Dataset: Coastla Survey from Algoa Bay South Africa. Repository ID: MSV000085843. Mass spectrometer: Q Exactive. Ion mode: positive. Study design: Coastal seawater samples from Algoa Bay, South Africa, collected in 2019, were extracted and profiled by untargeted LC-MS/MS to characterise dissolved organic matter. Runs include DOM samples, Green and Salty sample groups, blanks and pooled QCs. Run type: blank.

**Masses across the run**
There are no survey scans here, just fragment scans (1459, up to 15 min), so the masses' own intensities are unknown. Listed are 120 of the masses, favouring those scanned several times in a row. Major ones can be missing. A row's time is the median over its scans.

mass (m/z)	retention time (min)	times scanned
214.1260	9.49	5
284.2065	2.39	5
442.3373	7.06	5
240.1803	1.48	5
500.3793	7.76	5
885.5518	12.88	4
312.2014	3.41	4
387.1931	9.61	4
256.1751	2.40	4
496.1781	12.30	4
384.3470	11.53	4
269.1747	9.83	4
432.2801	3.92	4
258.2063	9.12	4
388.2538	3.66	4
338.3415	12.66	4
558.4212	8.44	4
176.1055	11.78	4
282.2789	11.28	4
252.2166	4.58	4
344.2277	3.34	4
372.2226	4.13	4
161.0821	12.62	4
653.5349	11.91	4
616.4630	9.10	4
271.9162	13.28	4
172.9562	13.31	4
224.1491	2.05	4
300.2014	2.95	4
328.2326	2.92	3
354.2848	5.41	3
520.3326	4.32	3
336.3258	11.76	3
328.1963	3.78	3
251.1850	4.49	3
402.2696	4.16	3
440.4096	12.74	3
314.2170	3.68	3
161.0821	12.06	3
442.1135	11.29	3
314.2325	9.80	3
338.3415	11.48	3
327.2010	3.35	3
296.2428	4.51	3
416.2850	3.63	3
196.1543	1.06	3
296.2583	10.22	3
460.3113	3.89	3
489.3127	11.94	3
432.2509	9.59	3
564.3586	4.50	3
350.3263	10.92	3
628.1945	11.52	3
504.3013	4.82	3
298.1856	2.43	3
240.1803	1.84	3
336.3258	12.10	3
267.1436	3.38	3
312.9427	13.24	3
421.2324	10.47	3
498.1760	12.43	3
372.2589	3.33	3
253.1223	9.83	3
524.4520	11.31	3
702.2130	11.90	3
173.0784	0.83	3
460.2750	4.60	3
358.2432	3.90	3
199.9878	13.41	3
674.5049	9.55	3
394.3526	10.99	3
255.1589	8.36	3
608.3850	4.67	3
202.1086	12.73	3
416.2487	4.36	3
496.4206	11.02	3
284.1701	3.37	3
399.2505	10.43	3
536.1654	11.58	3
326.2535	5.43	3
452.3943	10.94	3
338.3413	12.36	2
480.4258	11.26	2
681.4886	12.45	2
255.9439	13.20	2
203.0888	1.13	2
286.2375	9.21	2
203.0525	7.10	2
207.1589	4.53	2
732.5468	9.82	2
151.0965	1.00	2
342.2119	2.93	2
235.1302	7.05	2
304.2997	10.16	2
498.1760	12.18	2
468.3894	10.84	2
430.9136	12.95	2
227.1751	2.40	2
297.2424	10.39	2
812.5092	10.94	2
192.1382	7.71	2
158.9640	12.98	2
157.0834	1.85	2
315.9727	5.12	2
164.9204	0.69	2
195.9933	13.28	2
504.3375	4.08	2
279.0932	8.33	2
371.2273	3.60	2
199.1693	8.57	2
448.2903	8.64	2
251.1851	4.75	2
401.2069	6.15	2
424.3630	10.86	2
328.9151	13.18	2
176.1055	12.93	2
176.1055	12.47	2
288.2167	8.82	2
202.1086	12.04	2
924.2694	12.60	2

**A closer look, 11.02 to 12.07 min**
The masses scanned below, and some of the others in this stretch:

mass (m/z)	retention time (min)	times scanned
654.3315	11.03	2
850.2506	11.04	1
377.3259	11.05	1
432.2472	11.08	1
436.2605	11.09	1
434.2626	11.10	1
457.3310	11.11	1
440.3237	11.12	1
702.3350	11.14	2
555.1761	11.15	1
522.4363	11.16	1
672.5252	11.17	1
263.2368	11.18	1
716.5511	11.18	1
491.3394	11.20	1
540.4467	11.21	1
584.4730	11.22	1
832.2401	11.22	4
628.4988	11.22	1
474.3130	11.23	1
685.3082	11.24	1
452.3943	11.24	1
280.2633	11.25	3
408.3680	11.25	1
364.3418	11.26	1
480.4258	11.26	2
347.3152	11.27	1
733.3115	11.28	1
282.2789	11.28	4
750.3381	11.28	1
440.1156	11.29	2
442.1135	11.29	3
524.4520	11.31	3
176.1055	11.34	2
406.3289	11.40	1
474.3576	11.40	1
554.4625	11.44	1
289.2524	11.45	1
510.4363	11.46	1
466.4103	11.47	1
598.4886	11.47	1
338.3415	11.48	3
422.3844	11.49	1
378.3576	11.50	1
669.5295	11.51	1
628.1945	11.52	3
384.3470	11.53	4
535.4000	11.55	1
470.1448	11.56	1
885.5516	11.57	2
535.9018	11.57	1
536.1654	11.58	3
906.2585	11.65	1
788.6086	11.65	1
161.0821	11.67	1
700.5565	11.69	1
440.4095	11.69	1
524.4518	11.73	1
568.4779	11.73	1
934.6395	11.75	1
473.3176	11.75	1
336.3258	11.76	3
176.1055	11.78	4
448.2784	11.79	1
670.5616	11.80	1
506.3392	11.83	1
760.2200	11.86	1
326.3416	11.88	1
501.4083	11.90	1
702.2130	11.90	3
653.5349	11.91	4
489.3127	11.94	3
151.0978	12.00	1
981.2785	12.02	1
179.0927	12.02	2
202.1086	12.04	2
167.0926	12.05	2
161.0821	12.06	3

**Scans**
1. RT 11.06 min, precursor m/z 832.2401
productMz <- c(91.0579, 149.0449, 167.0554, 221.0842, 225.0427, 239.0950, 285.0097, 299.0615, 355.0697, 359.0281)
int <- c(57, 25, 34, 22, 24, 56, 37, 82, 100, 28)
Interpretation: Reads as siloxane background ion.

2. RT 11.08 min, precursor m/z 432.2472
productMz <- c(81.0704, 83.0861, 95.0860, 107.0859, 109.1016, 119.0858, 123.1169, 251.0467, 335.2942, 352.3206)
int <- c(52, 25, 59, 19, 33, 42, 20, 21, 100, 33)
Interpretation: By mass alone: 123.1169 C9H15+, 119.0858 C9H11+, 109.1016 C8H13+, 107.0859 C8H11+, 95.0860 C7H11+, 83.0861 C6H11+, 81.0704 C6H9+.

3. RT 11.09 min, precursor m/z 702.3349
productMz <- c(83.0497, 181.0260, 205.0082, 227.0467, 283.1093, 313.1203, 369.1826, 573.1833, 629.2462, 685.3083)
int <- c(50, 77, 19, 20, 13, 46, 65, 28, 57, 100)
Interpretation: By mass alone: 83.0497 C5H7O+. Candidate ion formulas, none certain: C40H46F2N3O6+ 0.49; C41H47F3N3O2S+ 0.49.

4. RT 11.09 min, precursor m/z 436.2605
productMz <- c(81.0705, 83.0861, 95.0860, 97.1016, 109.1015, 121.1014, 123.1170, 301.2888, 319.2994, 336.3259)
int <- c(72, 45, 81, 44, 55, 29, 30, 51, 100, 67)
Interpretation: By mass alone: 123.1170 C9H15+, 121.1014 C9H13+, 109.1015 C8H13+, 97.1016 C7H13+, 95.0860 C7H11+, 83.0861 C6H11+, 81.0705 C6H9+.

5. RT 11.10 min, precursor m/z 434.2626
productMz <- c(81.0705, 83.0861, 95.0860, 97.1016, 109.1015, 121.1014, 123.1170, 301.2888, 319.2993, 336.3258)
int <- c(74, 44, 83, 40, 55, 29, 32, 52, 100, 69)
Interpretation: By mass alone: 123.1170 C9H15+, 121.1014 C9H13+, 109.1015 C8H13+, 97.1016 C7H13+, 95.0860 C7H11+, 83.0861 C6H11+, 81.0705 C6H9+.

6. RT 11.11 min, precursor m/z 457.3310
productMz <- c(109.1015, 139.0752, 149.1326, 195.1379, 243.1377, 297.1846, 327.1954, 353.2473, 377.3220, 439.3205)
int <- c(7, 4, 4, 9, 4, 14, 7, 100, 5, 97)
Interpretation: The ion is C29H45O4+.

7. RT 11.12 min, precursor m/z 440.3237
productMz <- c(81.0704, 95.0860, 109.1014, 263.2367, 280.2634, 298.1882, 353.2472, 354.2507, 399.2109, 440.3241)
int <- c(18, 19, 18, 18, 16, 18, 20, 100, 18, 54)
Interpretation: Ion formula probably C29H43O3+. The selected precursor is its M+1 isotope peak.

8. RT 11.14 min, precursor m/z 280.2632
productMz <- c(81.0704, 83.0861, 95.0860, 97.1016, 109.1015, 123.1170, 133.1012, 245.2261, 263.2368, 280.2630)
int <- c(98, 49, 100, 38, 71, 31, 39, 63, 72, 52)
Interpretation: Likely the lipid FA 18:2 amide (C18H33NO, [M+H]+).
Peaks: m/z 280.2630 precursor; m/z 263.2368 C18H31O+ (loss of NH3); m/z 245.2261 C18H29+ (loss of H2O + NH3); m/z 133.1012 C10H13+; m/z 123.1170 C9H15+; m/z 109.1015 C8H13+; m/z 97.1016 C7H13+; m/z 95.0860 C7H11+; m/z 83.0861 C6H11+; m/z 81.0704 C6H9+

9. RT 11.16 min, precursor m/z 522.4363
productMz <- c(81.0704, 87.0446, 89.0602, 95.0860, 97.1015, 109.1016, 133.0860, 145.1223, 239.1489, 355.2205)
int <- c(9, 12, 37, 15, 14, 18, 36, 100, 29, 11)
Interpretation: Ion formula probably C28H60NO7+. Another ion of the same compound would help confirm this.
Peaks: m/z 239.1489 C10H23O6+; m/z 145.1223 C8H17O2+; m/z 109.1016 C8H13+; m/z 97.1015 C7H13+; m/z 95.0860 C7H11+; m/z 87.0446 C4H7O2+; m/z 81.0704 C6H9+

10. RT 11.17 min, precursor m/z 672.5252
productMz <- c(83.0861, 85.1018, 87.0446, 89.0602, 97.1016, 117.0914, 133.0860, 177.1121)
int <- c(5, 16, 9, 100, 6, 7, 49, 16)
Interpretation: Ion C34H74NO11+, likely [M+NH4]+ of C34H70O11; structure open. Class: Organooxygen compounds.
Ranked candidates for C34H70O11 [M+NH4]+: CCCCCCCCCCCCCCOCCOCCOCCOCCOCCOCCOCCOCCOCCOCCO (50%); other (50%)
Peaks: m/z 177.1121 C8H17O4+; m/z 133.0860 C6H13O3+; m/z 117.0914 C6H13O2+; m/z 97.1016 C7H13+; m/z 89.0602 C4H9O2+; m/z 87.0446 C4H7O2+; m/z 85.1018 C6H13+; m/z 83.0861 C6H11+

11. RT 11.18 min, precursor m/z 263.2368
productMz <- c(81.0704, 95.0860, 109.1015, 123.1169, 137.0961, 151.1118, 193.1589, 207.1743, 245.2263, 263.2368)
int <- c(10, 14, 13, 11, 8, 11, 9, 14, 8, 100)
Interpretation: Appears at about the same time as scan 8, and the two masses fit one molecule, C18H33NO, as [M+H]+ there and [M+H-NH3]+ here. The ion is then C18H31O+.
Peaks: m/z 263.2368 precursor; m/z 245.2263 C18H29+ (loss of H2O); m/z 207.1743 C14H23O+ (loss of C4H8); m/z 193.1589 C13H21O+ (loss of C5H10); m/z 151.1118 C10H15O+; m/z 137.0961 C9H13O+; m/z 123.1169 C9H15+; m/z 109.1015 C8H13+; m/z 95.0860 C7H11+; m/z 81.0704 C6H9+

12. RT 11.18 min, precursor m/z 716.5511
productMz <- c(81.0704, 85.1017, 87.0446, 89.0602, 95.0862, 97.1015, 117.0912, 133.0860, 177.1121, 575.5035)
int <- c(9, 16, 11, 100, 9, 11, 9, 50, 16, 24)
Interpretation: [M+NH4]+ of C36H74O12; a weak lead is CCCCCCCCCCCCCCOCCOCCOCCOCCOCCOCCOCCOCCOCCOCCOCCO or something close to it.
Peaks: m/z 177.1121 C8H17O4+; m/z 133.0860 C6H13O3+; m/z 117.0912 C6H13O2+; m/z 97.1015 C7H13+; m/z 95.0862 C7H11+; m/z 89.0602 C4H9O2+; m/z 87.0446 C4H7O2+; m/z 85.1017 C6H13+; m/z 81.0704 C6H9+

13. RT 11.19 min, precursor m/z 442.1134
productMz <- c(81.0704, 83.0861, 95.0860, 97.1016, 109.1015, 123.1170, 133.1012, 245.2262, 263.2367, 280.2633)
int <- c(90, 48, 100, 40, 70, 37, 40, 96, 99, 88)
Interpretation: By mass alone: 133.1012 C10H13+, 123.1170 C9H15+, 109.1015 C8H13+, 97.1016 C7H13+, 95.0860 C7H11+, 83.0861 C6H11+, 81.0704 C6H9+.

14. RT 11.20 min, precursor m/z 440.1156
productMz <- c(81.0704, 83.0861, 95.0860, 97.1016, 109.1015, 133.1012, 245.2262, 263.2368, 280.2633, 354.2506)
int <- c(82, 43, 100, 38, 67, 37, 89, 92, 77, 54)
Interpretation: By mass alone: 133.1012 C10H13+, 109.1015 C8H13+, 97.1016 C7H13+, 95.0860 C7H11+, 83.0861 C6H11+, 81.0704 C6H9+.

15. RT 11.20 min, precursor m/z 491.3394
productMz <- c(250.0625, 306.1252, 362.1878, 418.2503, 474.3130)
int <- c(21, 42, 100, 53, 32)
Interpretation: Ion formula probably C28H48N2O3P+. Another ion of the same compound would help confirm this.

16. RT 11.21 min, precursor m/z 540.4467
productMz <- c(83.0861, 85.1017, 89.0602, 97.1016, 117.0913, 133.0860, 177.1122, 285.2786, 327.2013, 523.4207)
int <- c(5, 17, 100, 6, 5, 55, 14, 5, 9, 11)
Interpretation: [M+NH4]+ of C28H58O8; a weak lead is CCCCCCCCCCCCCCOCCOCCOCCOCCOCCOCCOCCO or something close to it. Class: Organooxygen compounds.
Peaks: m/z 523.4207 C28H59O8+ (loss of NH3); m/z 327.2013 C14H31O8+; m/z 285.2786 C18H37O2+; m/z 117.0913 C6H13O2+; m/z 97.1016 C7H13+; m/z 85.1017 C6H13+; m/z 83.0861 C6H11+

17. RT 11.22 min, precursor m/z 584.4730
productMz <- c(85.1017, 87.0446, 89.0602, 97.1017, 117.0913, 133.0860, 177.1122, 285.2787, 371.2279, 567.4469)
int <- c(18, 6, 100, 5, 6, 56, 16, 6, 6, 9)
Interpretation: [M+NH4]+ of C30H62O9; a weak lead is CCCCCCCCCCCCCCOCCOCCOCCOCCOCCOCCOCCOCCO or something close to it. Class: Organooxygen compounds.
Peaks: m/z 567.4469 C30H63O9+ (loss of NH3); m/z 371.2279 C16H35O9+; m/z 285.2787 C18H37O2+; m/z 177.1122 C8H17O4+; m/z 133.0860 C6H13O3+; m/z 117.0913 C6H13O2+; m/z 97.1017 C7H13+; m/z 89.0602 C4H9O2+; m/z 87.0446 C4H7O2+; m/z 85.1017 C6H13+

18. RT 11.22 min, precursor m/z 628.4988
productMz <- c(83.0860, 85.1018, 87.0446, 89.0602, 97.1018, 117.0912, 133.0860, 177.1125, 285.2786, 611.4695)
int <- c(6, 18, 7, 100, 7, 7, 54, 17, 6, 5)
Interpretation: [M+NH4]+ of C32H66O10; a weak lead is CCCCCCCCCCCCCCOCCOCCOCCOCCOCCOCCOCCOCCOCCO or something close to it. Class: Organooxygen compounds.
Peaks: m/z 285.2786 C18H37O2+; m/z 177.1125 C8H17O4+; m/z 133.0860 C6H13O3+; m/z 117.0912 C6H13O2+; m/z 97.1018 C7H13+; m/z 89.0602 C4H9O2+; m/z 87.0446 C4H7O2+; m/z 85.1018 C6H13+; m/z 83.0860 C6H11+

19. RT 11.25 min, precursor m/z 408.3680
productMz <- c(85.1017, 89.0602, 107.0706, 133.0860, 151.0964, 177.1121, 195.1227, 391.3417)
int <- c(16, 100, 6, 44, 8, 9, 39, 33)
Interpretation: [M+NH4]+ of C22H46O5; a weak lead is 2-[2-[2-(2-tetradecoxyethoxy)ethoxy]ethoxy]ethanol, CCCCCCCCCCCCCCOCCOCCOCCOCCO or something close to it. Class: Organooxygen compounds.
Peaks: m/z 391.3417 C22H47O5+ (loss of NH3); m/z 195.1227 C8H19O5+; m/z 151.0964 C6H15O4+; m/z 107.0706 C4H11O3+; m/z 85.1017 C6H13+

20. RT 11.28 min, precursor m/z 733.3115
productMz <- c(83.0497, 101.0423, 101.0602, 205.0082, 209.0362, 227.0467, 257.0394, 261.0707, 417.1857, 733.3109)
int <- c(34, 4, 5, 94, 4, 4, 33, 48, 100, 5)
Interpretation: By mass alone: 101.0602 C5H9O2+, 83.0497 C5H7O+.

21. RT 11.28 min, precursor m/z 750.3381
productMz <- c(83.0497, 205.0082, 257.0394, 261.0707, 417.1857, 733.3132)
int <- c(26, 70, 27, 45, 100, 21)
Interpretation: Neutral losses: NH3 to 733.3132. By mass alone: 83.0497 C5H7O+.

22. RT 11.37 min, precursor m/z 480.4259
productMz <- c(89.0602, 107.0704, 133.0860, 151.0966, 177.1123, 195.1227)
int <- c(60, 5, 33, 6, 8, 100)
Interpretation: Ion formula probably C26H58NO6+.
Ranked candidates for C26H54O6 [M+NH4]+: 2-[2-[2-[2-(2-hexadecoxyethoxy)ethoxy]ethoxy]ethoxy]ethanol, CCCCCCCCCCCCCCCCOCCOCCOCCOCCOCCO (10%); other (90%)
Peaks: m/z 195.1227 C8H19O5+; m/z 151.0966 C6H15O4+; m/z 107.0704 C4H11O3+

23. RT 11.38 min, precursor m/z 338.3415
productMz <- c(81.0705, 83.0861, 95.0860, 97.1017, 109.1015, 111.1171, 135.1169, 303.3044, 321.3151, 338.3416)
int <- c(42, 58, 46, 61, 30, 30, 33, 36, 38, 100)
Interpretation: The ion is C22H44NO+. Class: Fatty Acyls.
Peaks: m/z 338.3416 precursor; m/z 321.3151 C22H41O+ (loss of NH3); m/z 135.1169 C10H15+; m/z 111.1171 C8H15+; m/z 109.1015 C8H13+; m/z 97.1017 C7H13+; m/z 95.0860 C7H11+; m/z 83.0861 C6H11+; m/z 81.0705 C6H9+

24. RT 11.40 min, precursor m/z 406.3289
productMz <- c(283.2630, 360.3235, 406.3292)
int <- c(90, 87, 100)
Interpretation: Ion C23H45NNaO3+, likely [M+Na]+ of C23H45NO3; structure open. Another ion of the same compound would help confirm this.
Peaks: m/z 406.3292 precursor; m/z 283.2630 C18H35O2+

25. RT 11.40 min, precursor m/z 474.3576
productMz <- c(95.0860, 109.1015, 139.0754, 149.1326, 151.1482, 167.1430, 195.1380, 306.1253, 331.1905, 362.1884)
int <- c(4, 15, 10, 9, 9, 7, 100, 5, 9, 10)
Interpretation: Ion formula probably C29H48NO4+.
Peaks: m/z 331.1905 C20H27O4+; m/z 195.1380 C12H19O2+; m/z 167.1430 C11H19O+; m/z 151.1482 C11H19+; m/z 149.1326 C11H17+; m/z 139.0754 C8H11O2+; m/z 109.1015 C8H13+; m/z 95.0860 C7H11+

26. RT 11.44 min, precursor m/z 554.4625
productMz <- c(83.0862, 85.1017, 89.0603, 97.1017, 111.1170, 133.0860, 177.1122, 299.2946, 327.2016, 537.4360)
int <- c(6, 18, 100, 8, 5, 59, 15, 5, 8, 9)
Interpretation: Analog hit: Polidocanol | CCCCCCCCCCCCOCCOCCOCCOCCOCCOCCOCCOCCOCCO | [M+NH4]+ | delta -46.0055 | -CH2O2. Formula C29H60O8, [M+NH4]+. The scaffold is a hypothesis.
Peaks: m/z 537.4360 C29H61O8+ (loss of NH3); m/z 327.2016 C14H31O8+; m/z 111.1170 C8H15+; m/z 97.1017 C7H13+; m/z 85.1017 C6H13+; m/z 83.0862 C6H11+

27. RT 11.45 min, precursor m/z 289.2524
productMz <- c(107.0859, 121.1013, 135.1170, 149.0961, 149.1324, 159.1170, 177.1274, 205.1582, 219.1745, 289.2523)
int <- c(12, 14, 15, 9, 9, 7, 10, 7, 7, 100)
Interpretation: The ion is C20H33O+.
Peaks: m/z 289.2523 precursor; m/z 219.1745 C15H23O+ (loss of C5H10); m/z 177.1274 C12H17O+; m/z 159.1170 C12H15+; m/z 149.1324 C11H17+; m/z 149.0961 C10H13O+; m/z 135.1170 C10H15+; m/z 121.1013 C9H13+; m/z 107.0859 C8H11+

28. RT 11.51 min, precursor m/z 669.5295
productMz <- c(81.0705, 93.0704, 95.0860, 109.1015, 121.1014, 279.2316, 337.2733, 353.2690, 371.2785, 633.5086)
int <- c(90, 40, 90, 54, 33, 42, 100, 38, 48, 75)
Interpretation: Ion formula probably C39H73O8+.
Peaks: m/z 353.2690 C21H37O4+; m/z 121.1014 C9H13+; m/z 109.1015 C8H13+; m/z 95.0860 C7H11+; m/z 93.0704 C7H9+; m/z 81.0705 C6H9+

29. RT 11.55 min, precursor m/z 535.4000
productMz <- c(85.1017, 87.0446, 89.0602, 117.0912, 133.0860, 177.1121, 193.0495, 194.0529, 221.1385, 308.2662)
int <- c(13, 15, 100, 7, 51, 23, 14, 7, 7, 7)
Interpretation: By mass alone: 133.0860 C6H13O3+, 117.0912 C6H13O2+, 89.0602 C4H9O2+, 87.0446 C4H7O2+, 85.1017 C6H13+. Commonly read as 133.0860 (polyethylene glycol unit), 89.0602 (polyethylene glycol unit), though other structures fit.

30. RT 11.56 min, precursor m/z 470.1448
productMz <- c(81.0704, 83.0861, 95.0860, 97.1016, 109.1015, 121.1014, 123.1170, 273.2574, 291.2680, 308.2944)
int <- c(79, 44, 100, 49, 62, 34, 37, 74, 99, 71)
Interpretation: By mass alone: 123.1170 C9H15+, 121.1014 C9H13+, 109.1015 C8H13+, 97.1016 C7H13+, 95.0860 C7H11+, 83.0861 C6H11+, 81.0704 C6H9+.

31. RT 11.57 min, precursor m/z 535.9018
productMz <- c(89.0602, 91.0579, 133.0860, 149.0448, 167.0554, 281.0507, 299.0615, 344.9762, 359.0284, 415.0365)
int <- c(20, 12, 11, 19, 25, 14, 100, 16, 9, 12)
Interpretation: By mass alone: 149.0448 C5H9O5+, 133.0860 C6H13O3+, 89.0602 C4H9O2+. Commonly read as 89.0602 (polyethylene glycol unit), though other structures fit.

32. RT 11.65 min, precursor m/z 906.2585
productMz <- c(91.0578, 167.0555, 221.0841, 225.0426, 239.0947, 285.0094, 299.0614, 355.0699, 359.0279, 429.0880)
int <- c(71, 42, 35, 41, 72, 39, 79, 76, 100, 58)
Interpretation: Not annotated.

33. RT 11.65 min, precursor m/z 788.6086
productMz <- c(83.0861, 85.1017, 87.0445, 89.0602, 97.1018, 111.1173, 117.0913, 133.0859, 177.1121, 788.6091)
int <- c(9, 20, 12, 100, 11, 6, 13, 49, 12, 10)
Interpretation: [M+NH4]+ of C40H82O13; a weak lead is CCCCCCCCCCCCCCCCOCCOCCOCCOCCOCCOCCOCCOCCOCCOCCOCCOCCO or something close to it. Class: Organooxygen compounds.
Ranked candidates for C40H82O13 [M+NH4]+: CCCCCCCCCCCCCCCCOCCOCCOCCOCCOCCOCCOCCOCCOCCOCCOCCOCCO (38%); CCCCCCCCC(CCCCCC)COCCOCCOCCOCCOCCOCCOCCOCCOCCOCCOCCOCCO (5%); CCCCCCCCCCCCC(CC)COCCOCCOCCOCCOCCOCCOCCOCCOCCOCCOCCOCCO (4%); other (53%)
Peaks: m/z 788.6091 precursor; m/z 177.1121 C8H17O4+; m/z 133.0859 C6H13O3+; m/z 117.0913 C6H13O2+; m/z 111.1173 C8H15+; m/z 97.1018 C7H13+; m/z 89.0602 C4H9O2+; m/z 87.0445 C4H7O2+; m/z 85.1017 C6H13+; m/z 83.0861 C6H11+

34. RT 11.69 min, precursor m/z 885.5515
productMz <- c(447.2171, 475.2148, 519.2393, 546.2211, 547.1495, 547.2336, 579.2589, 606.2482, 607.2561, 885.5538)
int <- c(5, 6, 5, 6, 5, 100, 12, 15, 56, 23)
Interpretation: Ion formula probably C55H73N4O6+.

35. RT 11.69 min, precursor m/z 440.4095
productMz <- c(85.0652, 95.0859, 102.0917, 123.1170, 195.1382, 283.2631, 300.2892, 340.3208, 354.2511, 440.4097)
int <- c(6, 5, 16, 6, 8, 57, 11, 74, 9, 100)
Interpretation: Ion C27H54NO3+, likely [M+H]+ of C27H53NO3; structure open.

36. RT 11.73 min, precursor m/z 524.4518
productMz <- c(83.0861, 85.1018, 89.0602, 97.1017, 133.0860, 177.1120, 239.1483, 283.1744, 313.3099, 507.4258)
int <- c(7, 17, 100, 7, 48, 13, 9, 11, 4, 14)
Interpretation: [M+NH4]+ of C28H58O7; a weak lead is CCCCCCCCCCCCCCCCOCCOCCOCCOCCOCCOCCO or something close to it. Class: Organooxygen compounds.
Peaks: m/z 507.4258 C28H59O7+ (loss of NH3); m/z 97.1017 C7H13+; m/z 85.1018 C6H13+; m/z 83.0861 C6H11+

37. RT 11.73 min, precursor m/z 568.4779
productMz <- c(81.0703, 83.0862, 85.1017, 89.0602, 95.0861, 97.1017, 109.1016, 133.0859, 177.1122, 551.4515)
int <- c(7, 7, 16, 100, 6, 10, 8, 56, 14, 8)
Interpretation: [M+NH4]+ of C30H62O8; a weak lead is CCCCCCCCCCCCCCCCOCCOCCOCCOCCOCCOCCOCCO or something close to it. Class: Organooxygen compounds.
Peaks: m/z 109.1016 C8H13+; m/z 97.1017 C7H13+; m/z 95.0861 C7H11+; m/z 85.1017 C6H13+; m/z 83.0862 C6H11+; m/z 81.0703 C6H9+

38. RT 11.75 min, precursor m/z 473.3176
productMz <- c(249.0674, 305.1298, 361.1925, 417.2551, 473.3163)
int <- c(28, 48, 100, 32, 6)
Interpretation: Ion C29H46O3P+, likely [M+H]+ of C29H45O3P; structure open.

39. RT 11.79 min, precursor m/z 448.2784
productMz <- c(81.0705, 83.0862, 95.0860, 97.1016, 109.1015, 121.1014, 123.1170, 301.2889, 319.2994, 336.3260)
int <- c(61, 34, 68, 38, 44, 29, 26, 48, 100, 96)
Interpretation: By mass alone: 123.1170 C9H15+, 121.1014 C9H13+, 109.1015 C8H13+, 97.1016 C7H13+, 95.0860 C7H11+, 83.0862 C6H11+, 81.0705 C6H9+.

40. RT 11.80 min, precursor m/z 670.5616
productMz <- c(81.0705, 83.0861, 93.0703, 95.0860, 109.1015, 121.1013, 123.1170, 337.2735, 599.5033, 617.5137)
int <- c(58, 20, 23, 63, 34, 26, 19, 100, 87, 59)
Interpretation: The ion is C39H76NO7+.
Peaks: m/z 599.5033 C39H67O4+; m/z 123.1170 C9H15+; m/z 121.1013 C9H13+; m/z 109.1015 C8H13+; m/z 95.0860 C7H11+; m/z 93.0703 C7H9+; m/z 83.0861 C6H11+; m/z 81.0705 C6H9+

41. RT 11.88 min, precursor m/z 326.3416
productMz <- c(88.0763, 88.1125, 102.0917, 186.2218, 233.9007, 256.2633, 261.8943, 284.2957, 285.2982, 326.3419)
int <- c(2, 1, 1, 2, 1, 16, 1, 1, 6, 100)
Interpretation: Ion C21H44NO+, likely [M+H]+ of C21H43NO; structure open.
Ranked candidates for C21H43NO [M+H]+: N-(3-methylbutyl)hexadecanamide, CCCCCCCCCCCCCCCC(=O)NCCC(C)C (9%); amylamine-C16:0, CCCCCCCCCCCCCCCC(=O)NCCCCC (6%); CCCCCCCCCCCCCCCC(=O)NCC(C)CC (in silico) (4%); other (81%)
Peaks: m/z 326.3419 precursor; m/z 284.2957 C18H38NO+ (loss of C3H6); m/z 256.2633 C16H34NO+ (loss of C5H10); m/z 186.2218 C12H28N+; m/z 102.0917 C5H12NO+; m/z 88.1125 C5H14N+; m/z 88.0763 C4H10NO+

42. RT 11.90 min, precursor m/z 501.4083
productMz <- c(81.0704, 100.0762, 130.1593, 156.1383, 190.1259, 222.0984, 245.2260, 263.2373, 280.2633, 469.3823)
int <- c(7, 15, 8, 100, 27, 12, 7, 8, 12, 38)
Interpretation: By mass alone: 156.1383 C9H18NO+, 130.1593 C8H20N+, 100.0762 C5H10NO+, 81.0704 C6H9+. Candidate ion formulas, none certain: C28H57N2O3S+ 0.10.

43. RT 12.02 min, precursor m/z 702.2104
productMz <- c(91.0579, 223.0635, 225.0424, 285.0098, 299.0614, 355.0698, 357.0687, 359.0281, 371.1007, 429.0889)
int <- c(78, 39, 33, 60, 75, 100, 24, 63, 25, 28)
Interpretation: Not annotated.

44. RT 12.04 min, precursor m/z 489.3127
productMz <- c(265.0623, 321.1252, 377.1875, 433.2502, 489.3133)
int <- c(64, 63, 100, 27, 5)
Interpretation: Ion C29H46O4P+, likely [M+H]+ of C29H45O4P; structure open. Class: Organic phosphoric acids and derivatives.
Peaks: m/z 489.3133 precursor; m/z 433.2502 C25H38O4P+ (loss of C4H8); m/z 321.1252 C17H22O4P+; m/z 265.0623 C13H14O4P+

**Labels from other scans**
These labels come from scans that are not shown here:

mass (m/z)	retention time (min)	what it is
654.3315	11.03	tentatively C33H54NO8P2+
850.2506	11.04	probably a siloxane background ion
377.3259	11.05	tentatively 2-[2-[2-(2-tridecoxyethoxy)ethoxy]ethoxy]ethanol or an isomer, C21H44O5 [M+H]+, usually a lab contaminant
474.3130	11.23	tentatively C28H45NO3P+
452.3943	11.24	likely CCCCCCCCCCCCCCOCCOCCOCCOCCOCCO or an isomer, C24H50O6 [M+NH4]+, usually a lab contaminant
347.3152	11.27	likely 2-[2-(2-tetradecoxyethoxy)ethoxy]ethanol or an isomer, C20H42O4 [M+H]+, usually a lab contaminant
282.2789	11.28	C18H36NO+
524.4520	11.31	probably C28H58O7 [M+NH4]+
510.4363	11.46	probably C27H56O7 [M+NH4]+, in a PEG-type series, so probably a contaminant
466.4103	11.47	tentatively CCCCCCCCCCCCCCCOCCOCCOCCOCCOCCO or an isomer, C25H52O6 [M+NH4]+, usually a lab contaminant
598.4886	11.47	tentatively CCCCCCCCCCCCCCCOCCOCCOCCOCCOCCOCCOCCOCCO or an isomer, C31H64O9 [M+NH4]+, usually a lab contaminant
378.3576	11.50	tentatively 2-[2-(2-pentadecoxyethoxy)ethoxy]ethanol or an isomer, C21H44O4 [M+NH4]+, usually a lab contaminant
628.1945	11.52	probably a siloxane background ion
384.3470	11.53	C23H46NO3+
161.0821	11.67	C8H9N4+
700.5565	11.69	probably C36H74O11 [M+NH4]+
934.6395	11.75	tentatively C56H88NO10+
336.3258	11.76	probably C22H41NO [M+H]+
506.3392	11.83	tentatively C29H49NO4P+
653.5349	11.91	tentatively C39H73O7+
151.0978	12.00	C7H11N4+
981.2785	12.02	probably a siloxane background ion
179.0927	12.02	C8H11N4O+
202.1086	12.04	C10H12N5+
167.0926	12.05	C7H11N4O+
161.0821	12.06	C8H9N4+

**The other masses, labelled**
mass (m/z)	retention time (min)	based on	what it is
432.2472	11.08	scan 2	unknown
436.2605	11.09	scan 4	unknown
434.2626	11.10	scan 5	unknown
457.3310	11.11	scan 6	probably C29H45O4+
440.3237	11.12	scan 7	perhaps an isotope peak of C29H43O3+
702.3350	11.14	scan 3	unknown
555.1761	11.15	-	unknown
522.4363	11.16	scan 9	tentatively C28H60NO7+
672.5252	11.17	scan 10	probably C34H70O11 [M+NH4]+, in a PEG-type series, so probably a contaminant
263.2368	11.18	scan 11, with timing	probably [M+H-NH3]+ of the molecule that gives 280.2633 (likely FA 18:2 amide)
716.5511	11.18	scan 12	tentatively CCCCCCCCCCCCCCOCCOCCOCCOCCOCCOCCOCCOCCOCCOCCOCCO or an isomer, C36H74O12 [M+NH4]+, usually a lab contaminant
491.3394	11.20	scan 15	tentatively C28H48N2O3P+
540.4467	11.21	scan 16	tentatively CCCCCCCCCCCCCCOCCOCCOCCOCCOCCOCCOCCO or an isomer, C28H58O8 [M+NH4]+, usually a lab contaminant
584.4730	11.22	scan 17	tentatively CCCCCCCCCCCCCCOCCOCCOCCOCCOCCOCCOCCOCCO or an isomer, C30H62O9 [M+NH4]+, usually a lab contaminant
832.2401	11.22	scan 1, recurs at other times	probably a siloxane background ion (perhaps background, or a peak's tail)
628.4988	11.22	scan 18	tentatively CCCCCCCCCCCCCCOCCOCCOCCOCCOCCOCCOCCOCCOCCO or an isomer, C32H66O10 [M+NH4]+, usually a lab contaminant
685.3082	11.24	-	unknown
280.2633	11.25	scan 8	likely FA 18:2 amide, C18H33NO [M+H]+
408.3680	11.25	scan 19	tentatively 2-[2-[2-(2-tetradecoxyethoxy)ethoxy]ethoxy]ethanol or an isomer, C22H46O5 [M+NH4]+, usually a lab contaminant
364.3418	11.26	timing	probably [M+NH4]+ of the molecule that gives 347.3152 (likely 2-[2-(2-tetradecoxyethoxy)ethoxy]ethanol or an isomer), usually a lab contaminant
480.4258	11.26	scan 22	tentatively C26H58NO6+
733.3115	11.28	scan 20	unknown
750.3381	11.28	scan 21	unknown
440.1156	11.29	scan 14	unknown
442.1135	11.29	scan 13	unknown
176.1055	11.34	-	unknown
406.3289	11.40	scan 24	probably C23H45NO3 [M+Na]+
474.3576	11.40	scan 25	tentatively C29H48NO4+
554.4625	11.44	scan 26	probably C29H60O8 [M+NH4]+, in a PEG-type series, so probably a contaminant
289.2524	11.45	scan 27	C20H33O+
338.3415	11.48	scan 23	C22H44NO+
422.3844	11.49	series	likely an ethoxylated polymer, in a series 44.026 Da apart in neutral mass
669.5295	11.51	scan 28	tentatively C39H73O8+
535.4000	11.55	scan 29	unknown
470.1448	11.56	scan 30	unknown
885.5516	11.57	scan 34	tentatively C55H73N4O6+
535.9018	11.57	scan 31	unknown
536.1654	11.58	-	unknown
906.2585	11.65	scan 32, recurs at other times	unknown (perhaps background, or a peak's tail)
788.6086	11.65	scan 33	tentatively CCCCCCCCCCCCCCCCOCCOCCOCCOCCOCCOCCOCCOCCOCCOCCOCCOCCO or an isomer, C40H82O13 [M+NH4]+, usually a lab contaminant
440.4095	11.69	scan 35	probably C27H53NO3 [M+H]+
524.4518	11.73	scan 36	tentatively CCCCCCCCCCCCCCCCOCCOCCOCCOCCOCCOCCO or an isomer, C28H58O7 [M+NH4]+, usually a lab contaminant
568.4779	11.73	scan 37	tentatively CCCCCCCCCCCCCCCCOCCOCCOCCOCCOCCOCCOCCO or an isomer, C30H62O8 [M+NH4]+, usually a lab contaminant
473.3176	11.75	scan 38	probably C29H45O3P [M+H]+
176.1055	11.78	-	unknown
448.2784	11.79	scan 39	unknown
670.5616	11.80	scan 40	C39H76NO7+
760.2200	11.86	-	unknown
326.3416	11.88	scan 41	probably C21H43NO [M+H]+
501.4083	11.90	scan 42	unknown
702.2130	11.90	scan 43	unknown
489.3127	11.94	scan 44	probably C29H45O4P [M+H]+

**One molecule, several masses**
- At 11.25 min, 2 masses probably come from one molecule, likely FA 18:2 amide (C18H33NO): 280.2633 [M+H]+ and 263.2368 [M+H-NH3]+.
- At 11.27 min, 2 masses probably come from one molecule, likely 2-[2-(2-tetradecoxyethoxy)ethoxy]ethanol or an isomer (C20H42O4), usually a lab contaminant: 347.3152 [M+H]+ and 364.3418 [M+NH4]+.